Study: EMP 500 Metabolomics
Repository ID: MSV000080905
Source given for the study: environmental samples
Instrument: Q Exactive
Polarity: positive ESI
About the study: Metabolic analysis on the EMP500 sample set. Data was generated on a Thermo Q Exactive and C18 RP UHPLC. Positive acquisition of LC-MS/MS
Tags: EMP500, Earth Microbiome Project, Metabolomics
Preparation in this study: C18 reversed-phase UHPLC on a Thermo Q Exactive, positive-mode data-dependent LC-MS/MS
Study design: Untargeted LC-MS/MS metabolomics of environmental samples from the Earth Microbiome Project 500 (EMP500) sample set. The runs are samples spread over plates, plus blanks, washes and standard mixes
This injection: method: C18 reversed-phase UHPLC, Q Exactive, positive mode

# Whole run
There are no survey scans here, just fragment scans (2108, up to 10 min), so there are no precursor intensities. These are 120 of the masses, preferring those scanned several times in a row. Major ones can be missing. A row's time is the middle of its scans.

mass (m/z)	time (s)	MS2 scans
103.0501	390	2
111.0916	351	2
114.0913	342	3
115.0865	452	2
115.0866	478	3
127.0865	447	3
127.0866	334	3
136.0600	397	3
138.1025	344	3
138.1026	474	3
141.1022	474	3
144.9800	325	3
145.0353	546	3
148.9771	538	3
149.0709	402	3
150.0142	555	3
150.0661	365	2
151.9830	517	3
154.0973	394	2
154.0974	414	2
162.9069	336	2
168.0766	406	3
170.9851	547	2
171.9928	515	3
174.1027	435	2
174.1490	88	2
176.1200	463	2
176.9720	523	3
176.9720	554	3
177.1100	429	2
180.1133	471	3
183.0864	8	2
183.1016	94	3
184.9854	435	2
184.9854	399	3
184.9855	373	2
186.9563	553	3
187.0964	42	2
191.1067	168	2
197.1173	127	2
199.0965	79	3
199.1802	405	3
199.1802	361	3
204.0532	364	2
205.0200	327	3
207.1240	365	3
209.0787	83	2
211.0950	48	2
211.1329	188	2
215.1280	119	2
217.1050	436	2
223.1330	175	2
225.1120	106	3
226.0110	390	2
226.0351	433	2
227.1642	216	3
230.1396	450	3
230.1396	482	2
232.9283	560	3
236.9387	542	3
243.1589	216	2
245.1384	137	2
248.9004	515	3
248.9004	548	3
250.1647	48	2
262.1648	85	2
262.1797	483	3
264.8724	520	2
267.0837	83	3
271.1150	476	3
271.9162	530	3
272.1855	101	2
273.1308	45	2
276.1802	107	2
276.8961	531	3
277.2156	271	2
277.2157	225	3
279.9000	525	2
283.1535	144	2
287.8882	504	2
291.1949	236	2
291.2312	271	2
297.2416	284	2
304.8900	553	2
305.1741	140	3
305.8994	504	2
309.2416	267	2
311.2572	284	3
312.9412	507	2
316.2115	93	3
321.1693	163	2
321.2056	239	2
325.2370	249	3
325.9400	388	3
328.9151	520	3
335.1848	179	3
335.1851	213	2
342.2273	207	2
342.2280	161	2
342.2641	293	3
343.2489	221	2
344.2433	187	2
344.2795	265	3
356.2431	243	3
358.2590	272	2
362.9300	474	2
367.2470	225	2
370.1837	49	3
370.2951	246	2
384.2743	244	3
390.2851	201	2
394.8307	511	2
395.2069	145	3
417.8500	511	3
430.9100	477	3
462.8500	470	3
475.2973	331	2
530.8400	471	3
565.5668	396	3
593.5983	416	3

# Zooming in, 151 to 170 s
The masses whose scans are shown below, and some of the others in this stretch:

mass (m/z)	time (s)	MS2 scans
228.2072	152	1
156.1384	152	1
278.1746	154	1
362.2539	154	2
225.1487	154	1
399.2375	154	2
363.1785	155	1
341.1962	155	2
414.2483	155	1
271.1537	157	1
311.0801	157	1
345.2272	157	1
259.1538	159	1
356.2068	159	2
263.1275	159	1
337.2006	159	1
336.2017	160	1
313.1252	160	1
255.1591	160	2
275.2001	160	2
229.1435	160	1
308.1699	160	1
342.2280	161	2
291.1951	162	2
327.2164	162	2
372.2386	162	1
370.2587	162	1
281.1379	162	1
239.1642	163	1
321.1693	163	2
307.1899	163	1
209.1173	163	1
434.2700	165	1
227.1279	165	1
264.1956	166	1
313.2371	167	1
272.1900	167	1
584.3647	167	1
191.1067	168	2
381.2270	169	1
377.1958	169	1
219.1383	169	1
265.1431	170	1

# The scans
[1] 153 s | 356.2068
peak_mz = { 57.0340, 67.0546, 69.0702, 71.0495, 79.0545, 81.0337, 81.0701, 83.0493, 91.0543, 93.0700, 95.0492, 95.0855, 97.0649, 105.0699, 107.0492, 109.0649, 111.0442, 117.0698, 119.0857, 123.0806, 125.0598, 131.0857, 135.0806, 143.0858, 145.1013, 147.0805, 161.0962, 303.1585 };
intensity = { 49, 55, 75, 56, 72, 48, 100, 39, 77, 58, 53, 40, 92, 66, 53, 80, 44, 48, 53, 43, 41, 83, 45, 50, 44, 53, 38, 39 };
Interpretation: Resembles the [M+NH4]+ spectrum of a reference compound (CC=CC1=C(CO)C(=O)C2(C(O)C=C(C)C)OC2C1O, m/z 298.1649); the precursor differs by +C3H6O. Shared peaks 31, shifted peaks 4. Formula C18H26O6, [M+NH4]+. The scaffold is a hypothesis.
Assigned peaks: 161.0962 = C11H13O+; 147.0805 = C10H11O+; 145.1013 = C11H13+; 143.0858 = C11H11+; 135.0806 = C9H11O+; 131.0857 = C10H11+; 123.0806 = C8H11O+; 119.0857 = C9H11+; 117.0698 = C9H9+; 111.0442 = C6H7O2+; 109.0649 = C7H9O+; 107.0492 = C7H7O+; 105.0699 = C8H9+; 97.0649 = C6H9O+; 95.0855 = C7H11+; 95.0492 = C6H7O+; 93.0700 = C7H9+; 91.0543 = C7H7+; 83.0493 = C5H7O+; 81.0701 = C6H9+; 81.0337 = C5H5O+; 79.0545 = C6H7+; 71.0495 = C4H7O+; 69.0702 = C5H9+; 67.0546 = C5H7+

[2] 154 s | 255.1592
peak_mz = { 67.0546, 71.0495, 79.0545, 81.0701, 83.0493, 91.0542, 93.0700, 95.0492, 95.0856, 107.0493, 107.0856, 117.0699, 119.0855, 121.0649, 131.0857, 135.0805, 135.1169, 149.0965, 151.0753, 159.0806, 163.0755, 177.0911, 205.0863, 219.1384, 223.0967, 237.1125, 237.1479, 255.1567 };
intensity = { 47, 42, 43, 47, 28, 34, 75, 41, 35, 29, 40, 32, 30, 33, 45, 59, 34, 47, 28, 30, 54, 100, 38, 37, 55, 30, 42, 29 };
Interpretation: C14H23O4+; most likely C14H22O4 as [M+H]+. No structure assigned.
Assigned peaks: 255.1567 = precursor; 237.1479 = C14H21O3+ (loss of H2O); 219.1384 = C14H19O2+ (loss of 2 H2O); 177.0911 = C11H13O2+; 159.0806 = C11H11O+; 151.0753 = C9H11O2+; 149.0965 = C10H13O+; 135.1169 = C10H15+; 135.0805 = C9H11O+; 131.0857 = C10H11+; 121.0649 = C8H9O+; 119.0855 = C9H11+; 117.0699 = C9H9+; 107.0856 = C8H11+; 107.0493 = C7H7O+; 95.0856 = C7H11+; 95.0492 = C6H7O+; 93.0700 = C7H9+; 91.0542 = C7H7+; 83.0493 = C5H7O+; 81.0701 = C6H9+; 79.0545 = C6H7+; 71.0495 = C4H7O+; 67.0546 = C5H7+

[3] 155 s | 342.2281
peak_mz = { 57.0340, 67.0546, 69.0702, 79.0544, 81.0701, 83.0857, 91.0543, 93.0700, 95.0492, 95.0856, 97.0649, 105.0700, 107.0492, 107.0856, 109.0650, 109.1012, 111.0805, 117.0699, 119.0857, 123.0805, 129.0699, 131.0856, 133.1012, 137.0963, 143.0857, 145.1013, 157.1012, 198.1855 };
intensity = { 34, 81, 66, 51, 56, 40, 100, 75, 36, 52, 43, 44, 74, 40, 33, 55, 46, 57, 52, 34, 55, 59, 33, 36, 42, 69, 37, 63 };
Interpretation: Ion formula C18H32NO5+; adduct and structure open.
Assigned peaks: 198.1855 = C12H24NO+; 157.1012 = C12H13+; 145.1013 = C11H13+; 143.0857 = C11H11+; 137.0963 = C9H13O+; 133.1012 = C10H13+; 131.0856 = C10H11+; 129.0699 = C10H9+; 123.0805 = C8H11O+; 119.0857 = C9H11+; 117.0699 = C9H9+; 111.0805 = C7H11O+; 109.1012 = C8H13+; 109.0650 = C7H9O+; 107.0856 = C8H11+; 107.0492 = C7H7O+; 105.0700 = C8H9+; 97.0649 = C6H9O+; 95.0856 = C7H11+; 95.0492 = C6H7O+; 93.0700 = C7H9+; 91.0543 = C7H7+; 83.0857 = C6H11+; 81.0701 = C6H9+; 79.0544 = C6H7+; 69.0702 = C5H9+; 67.0546 = C5H7+; 57.0340 = C3H5O+

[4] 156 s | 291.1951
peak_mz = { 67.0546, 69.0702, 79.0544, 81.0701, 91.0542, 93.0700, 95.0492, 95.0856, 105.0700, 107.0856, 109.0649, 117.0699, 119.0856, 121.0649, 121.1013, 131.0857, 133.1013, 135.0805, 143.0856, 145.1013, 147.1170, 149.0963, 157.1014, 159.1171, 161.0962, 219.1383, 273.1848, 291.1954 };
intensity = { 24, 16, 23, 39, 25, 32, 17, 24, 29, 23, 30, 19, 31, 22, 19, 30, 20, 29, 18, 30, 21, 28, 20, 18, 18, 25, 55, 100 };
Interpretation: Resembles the [M+H]+ spectrum of 8-[3-oxo-2-[(E)-pent-2-enyl]cyclopenten-1-yl]octanoic acid (CCC=CCC1=C(CCCCCCCC(=O)O)CCC1=O, m/z 293.2111); the precursor differs by -H2. (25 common, 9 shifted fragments) That gives C18H26O3 ([M+H]+). Most simply two fewer hydrogens (one more ring or double bond), position undetermined. The formula is firmer than the structure.
Assigned peaks: 291.1954 = precursor; 273.1848 = C18H25O2+ (loss of H2O); 219.1383 = C14H19O2+ (loss of C4H8O); 161.0962 = C11H13O+; 159.1171 = C12H15+; 157.1014 = C12H13+; 149.0963 = C10H13O+; 147.1170 = C11H15+; 145.1013 = C11H13+; 143.0856 = C11H11+; 135.0805 = C9H11O+; 133.1013 = C10H13+; 131.0857 = C10H11+; 121.1013 = C9H13+; 121.0649 = C8H9O+; 119.0856 = C9H11+; 117.0699 = C9H9+; 109.0649 = C7H9O+; 107.0856 = C8H11+; 105.0700 = C8H9+; 95.0856 = C7H11+; 95.0492 = C6H7O+; 93.0700 = C7H9+; 91.0542 = C7H7+; 81.0701 = C6H9+; 79.0544 = C6H7+

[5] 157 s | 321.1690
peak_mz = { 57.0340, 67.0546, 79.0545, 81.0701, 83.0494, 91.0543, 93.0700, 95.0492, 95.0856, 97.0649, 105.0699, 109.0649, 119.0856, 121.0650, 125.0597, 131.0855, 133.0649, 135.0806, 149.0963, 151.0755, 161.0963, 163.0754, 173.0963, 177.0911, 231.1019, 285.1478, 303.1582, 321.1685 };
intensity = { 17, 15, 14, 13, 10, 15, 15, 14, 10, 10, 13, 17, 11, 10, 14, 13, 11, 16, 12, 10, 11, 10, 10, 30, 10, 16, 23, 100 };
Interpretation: Elutes with scan 1, and together they fit one molecule, C18H26O6, as [M+NH4]+ there and [M+H-H2O]+ here. So this ion is probably C18H25O5+.
Assigned peaks: 321.1685 = precursor; 303.1582 = C18H23O4+ (loss of H2O); 285.1478 = C18H21O3+ (loss of 2 H2O); 231.1019 = C14H15O3+ (loss of C4H10O2); 177.0911 = C11H13O2+; 173.0963 = C12H13O+; 163.0754 = C10H11O2+; 161.0963 = C11H13O+; 151.0755 = C9H11O2+; 149.0963 = C10H13O+; 135.0806 = C9H11O+; 133.0649 = C9H9O+; 131.0855 = C10H11+; 125.0597 = C7H9O2+; 121.0650 = C8H9O+; 119.0856 = C9H11+; 109.0649 = C7H9O+; 105.0699 = C8H9+; 97.0649 = C6H9O+; 95.0856 = C7H11+; 95.0492 = C6H7O+; 93.0700 = C7H9+; 91.0543 = C7H7+; 83.0494 = C5H7O+; 81.0701 = C6H9+; 79.0545 = C6H7+; 67.0546 = C5H7+; 57.0340 = C3H5O+

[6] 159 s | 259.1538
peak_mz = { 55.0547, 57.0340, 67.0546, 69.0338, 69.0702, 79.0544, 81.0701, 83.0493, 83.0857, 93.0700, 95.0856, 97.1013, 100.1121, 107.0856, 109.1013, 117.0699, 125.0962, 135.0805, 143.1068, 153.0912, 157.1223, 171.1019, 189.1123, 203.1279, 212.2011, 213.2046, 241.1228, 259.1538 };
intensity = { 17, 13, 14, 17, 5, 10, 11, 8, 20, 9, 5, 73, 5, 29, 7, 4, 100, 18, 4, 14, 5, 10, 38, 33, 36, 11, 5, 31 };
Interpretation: C13H23O5+; most likely C13H22O5 as [M+H]+. No structure assigned.
Assigned peaks: 259.1538 = precursor; 203.1279 = C10H19O4+ (loss of C3H4O); 189.1123 = C9H17O4+ (loss of C4H6O); 171.1019 = C9H15O3+ (loss of C4H8O2); 157.1223 = C9H17O2+; 153.0912 = C9H13O2+; 135.0805 = C9H11O+; 125.0962 = C8H13O+; 109.1013 = C8H13+; 107.0856 = C8H11+; 97.1013 = C7H13+; 95.0856 = C7H11+; 93.0700 = C7H9+; 83.0857 = C6H11+; 83.0493 = C5H7O+; 81.0701 = C6H9+; 79.0544 = C6H7+; 69.0702 = C5H9+; 69.0338 = C4H5O+; 67.0546 = C5H7+; 57.0340 = C3H5O+; 55.0547 = C4H7+
Possible structures for C13H22O5 [M+H]+ (probability): COC(=O)CCCCCCCC(=O)OCC1CO1 (in silico), p=5%; 9-[(3-methyloxiran-2-yl)methoxy]-9-oxononanoic acid, CC1OC1COC(=O)CCCCCCCC(=O)O, p=4%; 10-(oxiran-2-ylmethoxy)-10-oxodecanoic acid, O=C(O)CCCCCCCCC(=O)OCC1CO1, p=3%; none of these, p=88%

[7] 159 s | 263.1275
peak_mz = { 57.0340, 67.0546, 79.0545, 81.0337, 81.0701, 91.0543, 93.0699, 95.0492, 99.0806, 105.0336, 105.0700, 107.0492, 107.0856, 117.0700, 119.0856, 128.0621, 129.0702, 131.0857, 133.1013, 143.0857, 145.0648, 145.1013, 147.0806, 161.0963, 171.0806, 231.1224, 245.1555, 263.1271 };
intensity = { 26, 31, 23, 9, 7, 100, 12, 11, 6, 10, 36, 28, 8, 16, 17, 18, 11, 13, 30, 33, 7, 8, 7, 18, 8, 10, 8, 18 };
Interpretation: Ion formula C15H19O4+; adduct and structure open.
Assigned peaks: 263.1271 = precursor; 171.0806 = C12H11O+ (loss of C3H8O3); 161.0963 = C11H13O+; 147.0806 = C10H11O+; 145.1013 = C11H13+; 145.0648 = C10H9O+; 143.0857 = C11H11+; 133.1013 = C10H13+; 131.0857 = C10H11+; 129.0702 = C10H9+; 128.0621 = C10H8+•; 119.0856 = C9H11+; 117.0700 = C9H9+; 107.0856 = C8H11+; 107.0492 = C7H7O+; 105.0700 = C8H9+; 105.0336 = C7H5O+; 99.0806 = C6H11O+; 95.0492 = C6H7O+; 93.0699 = C7H9+; 91.0543 = C7H7+; 81.0701 = C6H9+; 81.0337 = C5H5O+; 79.0545 = C6H7+; 67.0546 = C5H7+; 57.0340 = C3H5O+

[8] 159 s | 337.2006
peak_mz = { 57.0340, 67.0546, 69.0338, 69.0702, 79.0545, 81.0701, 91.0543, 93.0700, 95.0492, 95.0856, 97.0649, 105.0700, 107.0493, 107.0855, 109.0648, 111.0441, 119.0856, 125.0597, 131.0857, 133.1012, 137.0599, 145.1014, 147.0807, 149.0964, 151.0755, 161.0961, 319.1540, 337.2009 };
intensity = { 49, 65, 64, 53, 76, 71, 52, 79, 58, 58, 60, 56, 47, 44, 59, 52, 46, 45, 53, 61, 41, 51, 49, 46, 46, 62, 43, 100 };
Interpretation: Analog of 7-hydroxy-1,4a-dimethyl-9-oxo-7-propan-2-yl-2,3,4,4b,5,6,10,10a-octahydrophenanthrene-1-carboxylic acid (CC(C)C1(O)C=C2C(=O)CC3C(C)(C(=O)O)CCCC3(C)C2CC1); mass difference +1.9793, +O -CH2. 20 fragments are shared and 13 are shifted. Formula C19H28O5, [M+H]+. The formula is firmer than the structure.
Assigned peaks: 337.2009 = precursor; 161.0961 = C11H13O+; 151.0755 = C9H11O2+; 149.0964 = C10H13O+; 147.0807 = C10H11O+; 145.1014 = C11H13+; 137.0599 = C8H9O2+; 133.1012 = C10H13+; 131.0857 = C10H11+; 125.0597 = C7H9O2+; 119.0856 = C9H11+; 111.0441 = C6H7O2+; 109.0648 = C7H9O+; 107.0855 = C8H11+; 107.0493 = C7H7O+; 105.0700 = C8H9+; 97.0649 = C6H9O+; 95.0856 = C7H11+; 95.0492 = C6H7O+; 93.0700 = C7H9+; 91.0543 = C7H7+; 81.0701 = C6H9+; 79.0545 = C6H7+; 69.0702 = C5H9+; 69.0338 = C4H5O+; 67.0546 = C5H7+; 57.0340 = C3H5O+

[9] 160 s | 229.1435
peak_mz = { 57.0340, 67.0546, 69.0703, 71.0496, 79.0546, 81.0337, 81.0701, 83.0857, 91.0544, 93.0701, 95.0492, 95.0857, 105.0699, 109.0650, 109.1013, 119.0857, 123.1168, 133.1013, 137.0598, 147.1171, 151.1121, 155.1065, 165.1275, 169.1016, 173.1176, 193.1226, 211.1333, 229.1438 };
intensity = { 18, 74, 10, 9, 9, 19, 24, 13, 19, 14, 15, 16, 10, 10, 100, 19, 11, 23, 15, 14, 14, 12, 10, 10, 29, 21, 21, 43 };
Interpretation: C12H21O4+; most likely C12H20O4 as [M+H]+. No structure assigned.
Assigned peaks: 229.1438 = precursor; 211.1333 = C12H19O3+ (loss of H2O); 193.1226 = C12H17O2+ (loss of 2 H2O); 173.1176 = C9H17O3+ (loss of C3H4O); 165.1275 = C11H17O+ (loss of CH2O2 + H2O); 155.1065 = C9H15O2+ (loss of C3H6O2); 151.1121 = C10H15O+ (loss of C2H6O3); 147.1171 = C11H15+; 133.1013 = C10H13+; 123.1168 = C9H15+; 119.0857 = C9H11+; 109.1013 = C8H13+; 109.0650 = C7H9O+; 105.0699 = C8H9+; 95.0857 = C7H11+; 95.0492 = C6H7O+; 93.0701 = C7H9+; 91.0544 = C7H7+; 83.0857 = C6H11+; 81.0701 = C6H9+; 81.0337 = C5H5O+; 79.0546 = C6H7+; 71.0496 = C4H7O+; 69.0703 = C5H9+; 67.0546 = C5H7+; 57.0340 = C3H5O+

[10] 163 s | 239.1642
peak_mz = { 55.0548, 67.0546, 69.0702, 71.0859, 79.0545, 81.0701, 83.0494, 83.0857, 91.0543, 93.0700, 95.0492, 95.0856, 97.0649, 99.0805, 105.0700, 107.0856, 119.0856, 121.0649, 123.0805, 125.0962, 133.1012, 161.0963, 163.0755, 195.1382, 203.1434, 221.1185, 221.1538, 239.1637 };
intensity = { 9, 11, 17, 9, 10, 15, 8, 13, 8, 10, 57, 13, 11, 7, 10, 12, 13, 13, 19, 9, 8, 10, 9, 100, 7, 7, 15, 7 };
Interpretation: Ion formula C14H23O3+; adduct and structure open.
Assigned peaks: 239.1637 = precursor; 221.1538 = C14H21O2+ (loss of H2O); 203.1434 = C14H19O+ (loss of 2 H2O); 195.1382 = C12H19O2+ (loss of C2H4O); 161.0963 = C11H13O+; 133.1012 = C10H13+; 125.0962 = C8H13O+; 123.0805 = C8H11O+; 121.0649 = C8H9O+; 119.0856 = C9H11+; 107.0856 = C8H11+; 105.0700 = C8H9+; 99.0805 = C6H11O+; 97.0649 = C6H9O+; 95.0856 = C7H11+; 95.0492 = C6H7O+; 93.0700 = C7H9+; 91.0543 = C7H7+; 83.0857 = C6H11+; 83.0494 = C5H7O+; 81.0701 = C6H9+; 79.0545 = C6H7+; 71.0859 = C5H11+; 69.0702 = C5H9+; 67.0546 = C5H7+; 55.0548 = C4H7+

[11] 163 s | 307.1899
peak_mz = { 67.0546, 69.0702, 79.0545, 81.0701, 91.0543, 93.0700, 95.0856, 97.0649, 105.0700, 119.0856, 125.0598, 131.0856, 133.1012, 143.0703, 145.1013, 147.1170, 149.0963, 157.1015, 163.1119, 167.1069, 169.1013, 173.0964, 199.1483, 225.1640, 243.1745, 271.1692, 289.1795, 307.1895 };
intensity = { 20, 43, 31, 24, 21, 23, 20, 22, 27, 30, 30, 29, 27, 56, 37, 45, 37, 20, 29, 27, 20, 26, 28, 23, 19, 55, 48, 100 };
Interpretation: Ion formula C18H27O4+; adduct and structure open.
Assigned peaks: 307.1895 = precursor; 289.1795 = C18H25O3+ (loss of H2O); 271.1692 = C18H23O2+ (loss of 2 H2O); 243.1745 = C17H23O+ (loss of CH2O2 + H2O); 225.1640 = C17H21+; 199.1483 = C15H19+; 173.0964 = C12H13O+; 167.1069 = C10H15O2+; 163.1119 = C11H15O+; 157.1015 = C12H13+; 149.0963 = C10H13O+; 147.1170 = C11H15+; 145.1013 = C11H13+; 143.0703 = C7H11O3+; 133.1012 = C10H13+; 131.0856 = C10H11+; 125.0598 = C7H9O2+; 119.0856 = C9H11+; 105.0700 = C8H9+; 97.0649 = C6H9O+; 95.0856 = C7H11+; 93.0700 = C7H9+; 91.0543 = C7H7+; 81.0701 = C6H9+; 79.0545 = C6H7+; 69.0702 = C5H9+; 67.0546 = C5H7+

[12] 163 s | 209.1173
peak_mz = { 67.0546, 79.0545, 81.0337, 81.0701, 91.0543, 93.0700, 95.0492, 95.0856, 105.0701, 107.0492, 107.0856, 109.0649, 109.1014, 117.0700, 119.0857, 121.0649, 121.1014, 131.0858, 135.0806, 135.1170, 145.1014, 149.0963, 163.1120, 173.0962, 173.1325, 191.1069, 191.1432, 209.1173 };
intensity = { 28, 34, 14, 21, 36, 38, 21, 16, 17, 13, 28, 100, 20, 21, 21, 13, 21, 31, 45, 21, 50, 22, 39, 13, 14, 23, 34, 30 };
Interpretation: Ion formula C12H17O3+; adduct and structure open.
Assigned peaks: 209.1173 = precursor; 191.1069 = C12H15O2+ (loss of H2O); 173.0962 = C12H13O+ (loss of 2 H2O); 163.1120 = C11H15O+ (loss of CH2O2); 149.0963 = C10H13O+ (loss of C2H4O2); 145.1014 = C11H13+ (loss of CH2O2 + H2O); 135.1170 = C10H15+ (loss of C2H2O3); 135.0806 = C9H11O+ (loss of C3H6O2); 131.0858 = C10H11+ (loss of C2H6O3); 121.1014 = C9H13+ (loss of C3H4O3); 121.0649 = C8H9O+ (loss of C4H8O2); 119.0857 = C9H11+ (loss of C3H6O3); 117.0700 = C9H9+ (loss of C3H8O3); 109.1014 = C8H13+; 109.0649 = C7H9O+; 107.0856 = C8H11+; 107.0492 = C7H7O+; 105.0701 = C8H9+; 95.0856 = C7H11+; 95.0492 = C6H7O+; 93.0700 = C7H9+; 91.0543 = C7H7+; 81.0701 = C6H9+; 81.0337 = C5H5O+; 79.0545 = C6H7+; 67.0546 = C5H7+

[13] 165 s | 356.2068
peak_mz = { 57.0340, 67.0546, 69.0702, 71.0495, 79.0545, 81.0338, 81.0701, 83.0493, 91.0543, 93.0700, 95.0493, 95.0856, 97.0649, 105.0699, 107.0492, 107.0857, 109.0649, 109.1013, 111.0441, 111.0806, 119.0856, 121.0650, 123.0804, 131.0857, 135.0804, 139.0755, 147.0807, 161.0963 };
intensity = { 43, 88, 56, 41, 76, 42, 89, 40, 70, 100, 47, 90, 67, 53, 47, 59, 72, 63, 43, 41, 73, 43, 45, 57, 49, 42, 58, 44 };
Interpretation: Tentative composition C18H30NO6+.
Assigned peaks: 161.0963 = C11H13O+; 147.0807 = C10H11O+; 139.0755 = C8H11O2+; 135.0804 = C9H11O+; 131.0857 = C10H11+; 123.0804 = C8H11O+; 121.0650 = C8H9O+; 119.0856 = C9H11+; 111.0806 = C7H11O+; 111.0441 = C6H7O2+; 109.1013 = C8H13+; 109.0649 = C7H9O+; 107.0857 = C8H11+; 107.0492 = C7H7O+; 105.0699 = C8H9+; 97.0649 = C6H9O+; 95.0856 = C7H11+; 95.0493 = C6H7O+; 93.0700 = C7H9+; 91.0543 = C7H7+; 83.0493 = C5H7O+; 81.0701 = C6H9+; 81.0338 = C5H5O+; 79.0545 = C6H7+; 71.0495 = C4H7O+; 69.0702 = C5H9+; 67.0546 = C5H7+; 57.0340 = C3H5O+

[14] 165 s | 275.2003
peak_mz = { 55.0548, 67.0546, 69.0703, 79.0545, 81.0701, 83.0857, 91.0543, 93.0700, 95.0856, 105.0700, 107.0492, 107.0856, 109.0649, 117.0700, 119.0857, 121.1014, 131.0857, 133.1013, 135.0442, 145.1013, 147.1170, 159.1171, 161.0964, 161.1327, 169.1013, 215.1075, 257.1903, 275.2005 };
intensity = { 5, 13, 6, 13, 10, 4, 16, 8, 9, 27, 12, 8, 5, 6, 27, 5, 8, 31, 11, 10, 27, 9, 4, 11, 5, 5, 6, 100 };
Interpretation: Ion formula C18H27O2+; adduct and structure open. Class: Fatty Acyls.
Assigned peaks: 275.2005 = precursor; 257.1903 = C18H25O+ (loss of H2O); 161.1327 = C12H17+; 161.0964 = C11H13O+; 159.1171 = C12H15+; 147.1170 = C11H15+; 145.1013 = C11H13+; 135.0442 = C8H7O2+; 133.1013 = C10H13+; 131.0857 = C10H11+; 121.1014 = C9H13+; 119.0857 = C9H11+; 117.0700 = C9H9+; 109.0649 = C7H9O+; 107.0856 = C8H11+; 107.0492 = C7H7O+; 105.0700 = C8H9+; 95.0856 = C7H11+; 93.0700 = C7H9+; 91.0543 = C7H7+; 83.0857 = C6H11+; 81.0701 = C6H9+; 79.0545 = C6H7+; 69.0703 = C5H9+; 67.0546 = C5H7+; 55.0548 = C4H7+

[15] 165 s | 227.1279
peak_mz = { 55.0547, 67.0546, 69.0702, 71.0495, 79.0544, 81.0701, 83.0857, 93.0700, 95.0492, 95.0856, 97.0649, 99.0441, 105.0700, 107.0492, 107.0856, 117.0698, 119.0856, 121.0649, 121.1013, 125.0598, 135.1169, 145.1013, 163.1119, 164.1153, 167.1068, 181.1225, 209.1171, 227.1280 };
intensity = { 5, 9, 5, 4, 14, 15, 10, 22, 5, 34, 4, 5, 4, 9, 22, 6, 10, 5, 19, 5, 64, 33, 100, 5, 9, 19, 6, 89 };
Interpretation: C12H19O4+; most likely C12H18O4 as [M+H]+. No structure assigned.
Assigned peaks: 227.1280 = precursor; 209.1171 = C12H17O3+ (loss of H2O); 181.1225 = C11H17O2+ (loss of CH2O2); 167.1068 = C10H15O2+ (loss of C2H4O2); 163.1119 = C11H15O+ (loss of CH2O2 + H2O); 145.1013 = C11H13+; 135.1169 = C10H15+ (loss of C2H4O4); 125.0598 = C7H9O2+; 121.1013 = C9H13+; 121.0649 = C8H9O+; 119.0856 = C9H11+; 117.0698 = C9H9+; 107.0856 = C8H11+; 107.0492 = C7H7O+; 105.0700 = C8H9+; 99.0441 = C5H7O2+; 97.0649 = C6H9O+; 95.0856 = C7H11+; 95.0492 = C6H7O+; 93.0700 = C7H9+; 83.0857 = C6H11+; 81.0701 = C6H9+; 79.0544 = C6H7+; 71.0495 = C4H7O+; 69.0702 = C5H9+; 67.0546 = C5H7+; 55.0547 = C4H7+

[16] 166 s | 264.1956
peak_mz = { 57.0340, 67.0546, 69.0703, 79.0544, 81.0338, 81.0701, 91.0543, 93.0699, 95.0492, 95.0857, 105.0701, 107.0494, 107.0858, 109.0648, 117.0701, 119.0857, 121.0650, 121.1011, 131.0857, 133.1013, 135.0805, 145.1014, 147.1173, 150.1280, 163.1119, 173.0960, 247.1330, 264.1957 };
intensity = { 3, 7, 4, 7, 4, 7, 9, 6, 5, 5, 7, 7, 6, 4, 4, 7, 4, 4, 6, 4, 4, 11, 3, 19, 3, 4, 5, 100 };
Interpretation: C16H26NO2+; most likely C16H25NO2 as [M+H]+. No structure assigned.
Assigned peaks: 264.1957 = precursor; 163.1119 = C11H15O+; 150.1280 = C10H16N+; 147.1173 = C11H15+; 145.1014 = C11H13+; 135.0805 = C9H11O+; 133.1013 = C10H13+; 131.0857 = C10H11+; 121.1011 = C9H13+; 121.0650 = C8H9O+; 119.0857 = C9H11+; 117.0701 = C9H9+; 109.0648 = C7H9O+; 107.0858 = C8H11+; 107.0494 = C7H7O+; 105.0701 = C8H9+; 95.0857 = C7H11+; 95.0492 = C6H7O+; 93.0699 = C7H9+; 91.0543 = C7H7+; 81.0701 = C6H9+; 81.0338 = C5H5O+; 79.0544 = C6H7+; 69.0703 = C5H9+; 67.0546 = C5H7+; 57.0340 = C3H5O+

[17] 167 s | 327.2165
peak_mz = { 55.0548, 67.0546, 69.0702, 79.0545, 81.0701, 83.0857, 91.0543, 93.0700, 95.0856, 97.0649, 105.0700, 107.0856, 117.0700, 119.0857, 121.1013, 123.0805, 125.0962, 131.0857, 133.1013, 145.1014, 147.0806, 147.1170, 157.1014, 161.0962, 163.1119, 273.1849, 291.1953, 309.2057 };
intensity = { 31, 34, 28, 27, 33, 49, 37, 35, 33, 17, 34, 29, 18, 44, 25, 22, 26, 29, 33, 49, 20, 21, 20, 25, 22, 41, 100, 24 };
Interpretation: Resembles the [M+H-H2O]+ spectrum of FA 18:2;O3 (m/z 311.2217); the precursor differs by +O. (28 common, 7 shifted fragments) Ion formula C18H31O5+. Probably an extra oxygen (hydroxylated or oxidized form); the site is not known. The formula is firmer than the structure.
Assigned peaks: 309.2057 = C18H29O4+ (loss of H2O); 291.1953 = C18H27O3+ (loss of 2 H2O); 273.1849 = C18H25O2+ (loss of 3 H2O); 163.1119 = C11H15O+; 161.0962 = C11H13O+; 147.1170 = C11H15+; 147.0806 = C10H11O+; 145.1014 = C11H13+; 133.1013 = C10H13+; 131.0857 = C10H11+; 125.0962 = C8H13O+; 123.0805 = C8H11O+; 121.1013 = C9H13+; 119.0857 = C9H11+; 117.0700 = C9H9+; 107.0856 = C8H11+; 105.0700 = C8H9+; 97.0649 = C6H9O+; 95.0856 = C7H11+; 93.0700 = C7H9+; 91.0543 = C7H7+; 83.0857 = C6H11+; 81.0701 = C6H9+; 79.0545 = C6H7+; 69.0702 = C5H9+; 67.0546 = C5H7+; 55.0548 = C4H7+

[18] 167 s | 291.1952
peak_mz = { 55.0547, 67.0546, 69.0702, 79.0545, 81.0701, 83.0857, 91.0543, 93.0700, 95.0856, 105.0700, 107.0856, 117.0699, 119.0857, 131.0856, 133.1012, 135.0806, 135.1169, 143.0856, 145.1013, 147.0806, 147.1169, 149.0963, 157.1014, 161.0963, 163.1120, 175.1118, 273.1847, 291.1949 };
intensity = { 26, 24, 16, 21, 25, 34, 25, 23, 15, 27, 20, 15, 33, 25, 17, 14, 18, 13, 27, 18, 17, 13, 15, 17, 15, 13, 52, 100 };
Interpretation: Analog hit: FA 18:3;O2 | [M+H-H2O]+ | delta -2.0157 | -H2. 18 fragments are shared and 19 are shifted. Ion formula C18H27O3+. The link is tentative.
Assigned peaks: 291.1949 = precursor; 273.1847 = C18H25O2+ (loss of H2O); 175.1118 = C12H15O+; 163.1120 = C11H15O+; 161.0963 = C11H13O+; 157.1014 = C12H13+; 149.0963 = C10H13O+; 147.1169 = C11H15+; 147.0806 = C10H11O+; 145.1013 = C11H13+; 143.0856 = C11H11+; 135.1169 = C10H15+; 135.0806 = C9H11O+; 133.1012 = C10H13+; 131.0856 = C10H11+; 119.0857 = C9H11+; 117.0699 = C9H9+; 107.0856 = C8H11+; 105.0700 = C8H9+; 95.0856 = C7H11+; 93.0700 = C7H9+; 91.0543 = C7H7+; 83.0857 = C6H11+; 81.0701 = C6H9+; 79.0545 = C6H7+; 69.0702 = C5H9+; 67.0546 = C5H7+; 55.0547 = C4H7+

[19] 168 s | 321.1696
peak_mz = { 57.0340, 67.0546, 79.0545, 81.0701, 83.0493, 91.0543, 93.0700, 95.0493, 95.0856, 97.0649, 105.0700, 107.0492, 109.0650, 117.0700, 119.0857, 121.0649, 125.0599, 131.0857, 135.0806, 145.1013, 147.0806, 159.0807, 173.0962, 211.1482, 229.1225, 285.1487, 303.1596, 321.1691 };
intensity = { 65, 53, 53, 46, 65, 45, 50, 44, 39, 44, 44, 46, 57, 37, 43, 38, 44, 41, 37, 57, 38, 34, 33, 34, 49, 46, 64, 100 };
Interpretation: This mass peaks at the same time as that of scan 1, and together they fit one molecule, C18H26O6, as [M+NH4]+ there and [M+H-H2O]+ here. That would make the ion C18H25O5+.
Assigned peaks: 321.1691 = precursor; 303.1596 = C18H23O4+ (loss of H2O); 285.1487 = C18H21O3+ (loss of 2 H2O); 229.1225 = C15H17O2+ (loss of C3H8O3); 211.1482 = C16H19+; 173.0962 = C12H13O+; 159.0807 = C11H11O+; 147.0806 = C10H11O+; 145.1013 = C11H13+; 135.0806 = C9H11O+; 131.0857 = C10H11+; 125.0599 = C7H9O2+; 121.0649 = C8H9O+; 119.0857 = C9H11+; 117.0700 = C9H9+; 109.0650 = C7H9O+; 107.0492 = C7H7O+; 105.0700 = C8H9+; 97.0649 = C6H9O+; 95.0856 = C7H11+; 95.0493 = C6H7O+; 93.0700 = C7H9+; 91.0543 = C7H7+; 83.0493 = C5H7O+; 81.0701 = C6H9+; 79.0545 = C6H7+; 67.0546 = C5H7+; 57.0340 = C3H5O+

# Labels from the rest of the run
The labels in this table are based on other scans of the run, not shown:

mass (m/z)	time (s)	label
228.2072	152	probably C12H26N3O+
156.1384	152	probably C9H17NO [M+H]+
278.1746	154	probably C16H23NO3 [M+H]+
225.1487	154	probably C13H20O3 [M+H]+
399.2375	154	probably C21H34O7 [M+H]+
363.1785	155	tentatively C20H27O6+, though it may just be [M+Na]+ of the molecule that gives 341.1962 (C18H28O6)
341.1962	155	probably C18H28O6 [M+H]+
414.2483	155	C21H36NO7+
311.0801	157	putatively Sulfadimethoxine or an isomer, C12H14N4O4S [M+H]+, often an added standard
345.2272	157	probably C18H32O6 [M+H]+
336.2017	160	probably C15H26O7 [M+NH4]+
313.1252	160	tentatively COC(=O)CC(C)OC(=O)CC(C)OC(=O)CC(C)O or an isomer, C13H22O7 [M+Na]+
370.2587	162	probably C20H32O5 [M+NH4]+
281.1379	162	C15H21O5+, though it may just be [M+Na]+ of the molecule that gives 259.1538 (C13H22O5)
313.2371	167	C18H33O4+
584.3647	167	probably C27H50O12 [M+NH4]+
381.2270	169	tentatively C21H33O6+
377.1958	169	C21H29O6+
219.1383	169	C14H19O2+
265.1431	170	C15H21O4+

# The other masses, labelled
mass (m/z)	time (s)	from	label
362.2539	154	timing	probably [M+NH4]+ of the molecule that gives 345.2272 (C18H32O6)
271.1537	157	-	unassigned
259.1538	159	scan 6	probably C13H22O5 [M+H]+
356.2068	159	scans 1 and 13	probably C18H26O6 [M+NH4]+
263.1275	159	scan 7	C15H19O4+
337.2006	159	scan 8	probably C19H28O5 [M+H]+
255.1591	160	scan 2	probably C14H22O4 [M+H]+
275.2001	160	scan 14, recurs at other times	C18H27O2+ (perhaps background, or a peak's tail)
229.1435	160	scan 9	probably C12H20O4 [M+H]+
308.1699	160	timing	probably [M+NH4]+ of the molecule that gives 313.1252 (tentatively COC(=O)CC(C)OC(=O)CC(C)OC(=O)CC(C)O or an isomer)
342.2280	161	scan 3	C18H32NO5+
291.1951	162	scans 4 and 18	probably C18H26O3 [M+H]+
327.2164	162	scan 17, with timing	probably [M+H-H2O]+ of the molecule that gives 345.2272 (C18H32O6)
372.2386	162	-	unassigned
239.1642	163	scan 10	C14H23O3+
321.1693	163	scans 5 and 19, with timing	probably [M+H-H2O]+ of the molecule that gives 356.2068 (C18H26O6)
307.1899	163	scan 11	C18H27O4+
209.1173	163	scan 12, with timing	probably [M+H-H2O]+ of the molecule that gives 227.1279 (C12H18O4)
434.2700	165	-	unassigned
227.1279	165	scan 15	probably C12H18O4 [M+H]+
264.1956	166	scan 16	probably C16H25NO2 [M+H]+
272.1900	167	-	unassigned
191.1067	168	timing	probably [M+H-2H2O]+ of the molecule that gives 227.1279 (C12H18O4)

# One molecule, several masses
- At 157 s, 3 masses probably come from one molecule, C18H32O6: 345.2272 [M+H]+, 362.2539 [M+NH4]+ and 327.2164 [M+H-H2O]+.
- At 159 s, 2 masses probably come from one molecule, C18H26O6: 356.2068 [M+NH4]+ and 321.1693 [M+H-H2O]+.
- At 160 s, 2 masses probably come from one molecule, tentatively COC(=O)CC(C)OC(=O)CC(C)OC(=O)CC(C)O or an isomer (C13H22O7): 313.1252 [M+Na]+ and 308.1699 [M+NH4]+.
- At 165 s, 3 masses probably come from one molecule, C12H18O4: 227.1279 [M+H]+, 209.1173 [M+H-H2O]+ and 191.1067 [M+H-2H2O]+.